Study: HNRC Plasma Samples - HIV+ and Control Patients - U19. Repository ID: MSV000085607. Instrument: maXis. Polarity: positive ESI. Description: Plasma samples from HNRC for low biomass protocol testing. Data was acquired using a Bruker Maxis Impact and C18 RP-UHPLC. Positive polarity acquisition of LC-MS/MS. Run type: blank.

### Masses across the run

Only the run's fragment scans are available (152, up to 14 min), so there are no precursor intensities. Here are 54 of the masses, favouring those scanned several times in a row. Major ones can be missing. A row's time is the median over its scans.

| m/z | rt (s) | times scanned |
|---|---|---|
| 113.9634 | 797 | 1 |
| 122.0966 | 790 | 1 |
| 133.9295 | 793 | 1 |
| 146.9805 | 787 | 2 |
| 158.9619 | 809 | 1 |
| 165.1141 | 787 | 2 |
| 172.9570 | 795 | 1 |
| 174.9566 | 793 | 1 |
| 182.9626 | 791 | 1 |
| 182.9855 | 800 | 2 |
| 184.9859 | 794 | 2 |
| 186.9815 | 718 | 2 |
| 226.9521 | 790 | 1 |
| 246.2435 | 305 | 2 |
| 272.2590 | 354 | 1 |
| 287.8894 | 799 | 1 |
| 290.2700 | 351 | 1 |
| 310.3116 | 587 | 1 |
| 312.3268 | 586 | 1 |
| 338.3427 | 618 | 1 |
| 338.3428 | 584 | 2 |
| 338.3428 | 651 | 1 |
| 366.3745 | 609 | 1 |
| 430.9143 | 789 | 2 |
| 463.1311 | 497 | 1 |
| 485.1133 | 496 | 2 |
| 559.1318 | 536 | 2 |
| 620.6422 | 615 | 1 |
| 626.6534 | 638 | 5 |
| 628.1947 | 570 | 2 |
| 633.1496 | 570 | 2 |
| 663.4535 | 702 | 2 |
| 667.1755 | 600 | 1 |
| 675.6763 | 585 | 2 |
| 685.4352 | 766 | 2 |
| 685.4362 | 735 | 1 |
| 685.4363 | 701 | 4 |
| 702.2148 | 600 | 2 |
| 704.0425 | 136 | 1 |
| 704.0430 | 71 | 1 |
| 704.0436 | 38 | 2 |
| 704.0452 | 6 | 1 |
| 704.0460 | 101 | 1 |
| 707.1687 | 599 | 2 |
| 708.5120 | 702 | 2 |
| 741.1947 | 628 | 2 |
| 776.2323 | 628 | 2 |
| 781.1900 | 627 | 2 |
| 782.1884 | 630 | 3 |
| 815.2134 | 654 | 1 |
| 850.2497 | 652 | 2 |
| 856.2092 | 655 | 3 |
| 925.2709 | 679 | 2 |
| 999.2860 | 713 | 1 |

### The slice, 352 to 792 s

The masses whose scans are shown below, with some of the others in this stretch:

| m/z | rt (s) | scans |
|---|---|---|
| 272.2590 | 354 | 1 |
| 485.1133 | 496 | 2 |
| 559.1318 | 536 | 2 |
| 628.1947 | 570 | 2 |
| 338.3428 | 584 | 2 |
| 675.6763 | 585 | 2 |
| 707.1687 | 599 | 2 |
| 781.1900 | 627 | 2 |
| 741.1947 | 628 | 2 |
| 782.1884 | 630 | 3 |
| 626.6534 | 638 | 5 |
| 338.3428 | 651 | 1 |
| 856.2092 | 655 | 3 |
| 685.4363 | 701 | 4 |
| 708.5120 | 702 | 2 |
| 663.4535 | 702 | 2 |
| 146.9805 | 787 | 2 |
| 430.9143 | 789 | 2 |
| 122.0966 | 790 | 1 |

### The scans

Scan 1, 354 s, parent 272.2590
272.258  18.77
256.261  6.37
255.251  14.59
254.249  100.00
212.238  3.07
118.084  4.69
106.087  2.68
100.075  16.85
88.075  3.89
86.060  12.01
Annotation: Likely formula C16H33NO2 ([M+H]+, ion C16H34NO2+).
Chance of each structure for C16H33NO2 [M+H]+:
  0.11 CCCCCCCCCCCCN1CCOC(O)C1 (in silico)
  0.89 none of these
Peak assignments:
  m/z 272.258 C16H34NO2+ precursor
  m/z 254.249 C16H32NO+ loss of H2O
  m/z 100.075 C5H10NO+
  m/z 86.060 C4H8NO+

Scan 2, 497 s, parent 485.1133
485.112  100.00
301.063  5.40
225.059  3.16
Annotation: Composition C23H21F3N2NaO3S+; not identified further. This ion alone may not settle the call.
Peak assignments:
  m/z 485.112 C23H21F3N2NaO3S+ precursor
  m/z 225.059 C11H13O3S+

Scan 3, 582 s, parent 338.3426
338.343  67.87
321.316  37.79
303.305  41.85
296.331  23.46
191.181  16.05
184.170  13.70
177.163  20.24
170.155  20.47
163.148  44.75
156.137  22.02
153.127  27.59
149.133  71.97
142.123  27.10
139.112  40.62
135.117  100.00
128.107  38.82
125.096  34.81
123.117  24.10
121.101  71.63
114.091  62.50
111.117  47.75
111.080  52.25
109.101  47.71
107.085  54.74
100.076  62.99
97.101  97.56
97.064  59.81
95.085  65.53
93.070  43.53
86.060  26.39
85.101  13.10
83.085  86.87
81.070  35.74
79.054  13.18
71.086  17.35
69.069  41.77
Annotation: Composition C22H44NO+; not identified further. Likely class: Fatty Acyls.
Peak assignments:
  m/z 338.343 C22H44NO+ precursor
  m/z 321.316 C22H41O+ loss of NH3
  m/z 303.305 C22H39+ loss of H2O + NH3
  m/z 296.331 C20H42N+ loss of C2H2O
  m/z 184.170 C11H22NO+
  m/z 177.163 C13H21+
  m/z 170.155 C10H20NO+
  m/z 163.148 C12H19+
  m/z 156.137 C9H18NO+
  m/z 153.127 C10H17O+
  m/z 149.133 C11H17+
  m/z 142.123 C8H16NO+
  m/z 139.112 C9H15O+
  m/z 135.117 C10H15+
  m/z 128.107 C7H14NO+
  m/z 125.096 C8H13O+
  m/z 123.117 C9H15+
  m/z 121.101 C9H13+
  m/z 114.091 C6H12NO+
  m/z 111.117 C8H15+
  m/z 111.080 C7H11O+
  m/z 109.101 C8H13+
  m/z 107.085 C8H11+
  m/z 100.076 C5H10NO+
  m/z 97.101 C7H13+
  m/z 97.064 C6H9O+
  m/z 95.085 C7H11+
  m/z 93.070 C7H9+
  m/z 86.060 C4H8NO+
  m/z 85.101 C6H13+
  m/z 83.085 C6H11+
  m/z 81.070 C6H9+
  m/z 79.054 C6H7+
  m/z 71.086 C5H11+
  m/z 69.069 C5H9+

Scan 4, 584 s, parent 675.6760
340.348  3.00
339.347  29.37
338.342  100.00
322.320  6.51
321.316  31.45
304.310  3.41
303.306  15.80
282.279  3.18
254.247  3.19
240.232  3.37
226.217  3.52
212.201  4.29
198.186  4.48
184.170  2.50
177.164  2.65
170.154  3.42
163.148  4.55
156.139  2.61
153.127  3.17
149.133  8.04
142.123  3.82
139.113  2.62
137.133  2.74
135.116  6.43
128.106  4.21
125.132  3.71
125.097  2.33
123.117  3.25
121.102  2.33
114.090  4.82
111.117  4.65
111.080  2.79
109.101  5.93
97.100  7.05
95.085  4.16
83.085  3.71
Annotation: Composition C44H87N2O2+; not identified further.
Peak assignments:
  m/z 338.342 C22H44NO+
  m/z 321.316 C22H41O+
  m/z 303.306 C22H39+
  m/z 212.201 C13H26NO+
  m/z 198.186 C12H24NO+
  m/z 163.148 C12H19+
  m/z 149.133 C11H17+
  m/z 135.116 C10H15+
  m/z 128.106 C7H14NO+
  m/z 114.090 C6H12NO+
  m/z 111.117 C8H15+
  m/z 109.101 C8H13+
  m/z 97.100 C7H13+
  m/z 95.085 C7H11+

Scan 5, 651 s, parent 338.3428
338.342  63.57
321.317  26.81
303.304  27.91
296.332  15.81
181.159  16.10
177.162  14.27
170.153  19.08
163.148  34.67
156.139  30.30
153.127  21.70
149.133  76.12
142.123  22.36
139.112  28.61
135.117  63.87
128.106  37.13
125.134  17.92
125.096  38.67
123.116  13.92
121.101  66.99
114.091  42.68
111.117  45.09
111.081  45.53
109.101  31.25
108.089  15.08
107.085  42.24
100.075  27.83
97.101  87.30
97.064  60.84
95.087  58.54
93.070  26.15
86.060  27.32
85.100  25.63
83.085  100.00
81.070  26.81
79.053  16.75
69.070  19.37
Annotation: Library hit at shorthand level: FA 22:1 amide | C22H43NO | [M+H]+. Double-bond position and branching are not determined. (fatty acid amide).
Peak assignments:
  m/z 338.342 C22H44NO+ precursor
  m/z 321.317 C22H41O+ loss of NH3
  m/z 303.304 C22H39+ loss of H2O + NH3
  m/z 181.159 C12H21O+
  m/z 170.153 C10H20NO+
  m/z 163.148 C12H19+
  m/z 156.139 C9H18NO+
  m/z 153.127 C10H17O+
  m/z 149.133 C11H17+
  m/z 142.123 C8H16NO+
  m/z 139.112 C9H15O+
  m/z 135.117 C10H15+
  m/z 128.106 C7H14NO+
  m/z 125.096 C8H13O+
  m/z 123.116 C9H15+
  m/z 121.101 C9H13+
  m/z 114.091 C6H12NO+
  m/z 111.117 C8H15+
  m/z 111.081 C7H11O+
  m/z 109.101 C8H13+
  m/z 107.085 C8H11+
  m/z 100.075 C5H10NO+
  m/z 97.101 C7H13+
  m/z 97.064 C6H9O+
  m/z 93.070 C7H9+
  m/z 86.060 C4H8NO+
  m/z 83.085 C6H11+
  m/z 81.070 C6H9+
  m/z 69.070 C5H9+

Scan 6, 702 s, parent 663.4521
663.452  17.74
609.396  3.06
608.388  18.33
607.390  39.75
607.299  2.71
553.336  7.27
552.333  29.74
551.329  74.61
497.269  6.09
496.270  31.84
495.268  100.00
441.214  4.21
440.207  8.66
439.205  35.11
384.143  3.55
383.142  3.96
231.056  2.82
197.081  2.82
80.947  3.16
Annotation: Neutral formula C42H63O4P ([M+H]+); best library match Tris(2,4-di-tert-butylphenyl)phosphate, SMILES CC(C)(C)c1ccc(OP(=O)(Oc2ccc(C(C)(C)C)cc2C(C)(C)C)Oc2ccc(C(C)(C)C)cc2C(C)(C)C)c(C(C)(C)C)c1.
Peak assignments:
  m/z 663.452 C42H64O4P+ precursor
  m/z 607.390 C38H56O4P+ loss of C4H8
  m/z 551.329 C34H48O4P+
  m/z 495.268 C30H40O4P+
  m/z 439.205 C26H32O4P+
  m/z 383.142 C22H24O4P+

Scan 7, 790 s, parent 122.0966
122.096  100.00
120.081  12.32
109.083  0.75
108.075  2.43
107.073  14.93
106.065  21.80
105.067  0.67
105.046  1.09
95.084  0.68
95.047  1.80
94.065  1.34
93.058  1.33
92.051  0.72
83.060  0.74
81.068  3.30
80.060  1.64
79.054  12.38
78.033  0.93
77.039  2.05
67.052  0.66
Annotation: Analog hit: 3,5-Dimethylpyridine | Cc1cncc(C)c1 | [M+H]+ | delta +14.0157 | +CH2. Formula C8H11N, [M+H]+. Likely change: one more CH2 (methylated form or homolog). The scaffold is a hypothesis.
Peak assignments:
  m/z 122.096 C8H12N+ precursor
  m/z 107.073 C7H9N+•
  m/z 106.065 C7H8N+ loss of CH4
  m/z 94.065 C6H8N+ loss of C2H4
  m/z 79.054 C6H7+ loss of C2H5N
  m/z 78.033 C5H4N+ loss of C3H8
  m/z 77.039 C6H5+ loss of C2H7N

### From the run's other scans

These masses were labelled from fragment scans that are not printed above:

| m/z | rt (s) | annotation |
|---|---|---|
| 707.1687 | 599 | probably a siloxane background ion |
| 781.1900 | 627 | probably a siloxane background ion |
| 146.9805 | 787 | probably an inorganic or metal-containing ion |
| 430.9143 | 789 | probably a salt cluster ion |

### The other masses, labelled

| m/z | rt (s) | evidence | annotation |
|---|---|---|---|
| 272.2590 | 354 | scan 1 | probably C16H33NO2 [M+H]+ |
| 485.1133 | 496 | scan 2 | probably C23H21F3N2NaO3S+ |
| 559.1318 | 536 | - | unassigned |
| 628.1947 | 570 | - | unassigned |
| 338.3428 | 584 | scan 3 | C22H44NO+ |
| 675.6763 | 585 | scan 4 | C44H87N2O2+ |
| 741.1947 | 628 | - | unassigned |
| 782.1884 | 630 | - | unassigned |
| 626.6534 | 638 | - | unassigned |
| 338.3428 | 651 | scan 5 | putatively FA 22:1 amide, C22H43NO [M+H]+, usually a lab contaminant |
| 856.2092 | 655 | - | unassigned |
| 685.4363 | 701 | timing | probably [M+Na]+ of the molecule that gives 663.4535 (putatively Tris(2,4-di-tert-butylphenyl)phosphate), usually a lab contaminant |
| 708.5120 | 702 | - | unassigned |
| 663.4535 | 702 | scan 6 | putatively Tris(2,4-di-tert-butylphenyl)phosphate, C42H63O4P [M+H]+, usually a lab contaminant |
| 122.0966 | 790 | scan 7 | probably C8H11N [M+H]+ |

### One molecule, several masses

- At 702 s, 2 masses probably come from one molecule, putatively Tris(2,4-di-tert-butylphenyl)phosphate (C42H63O4P), usually a lab contaminant: 663.4535 [M+H]+ and 685.4363 [M+Na]+.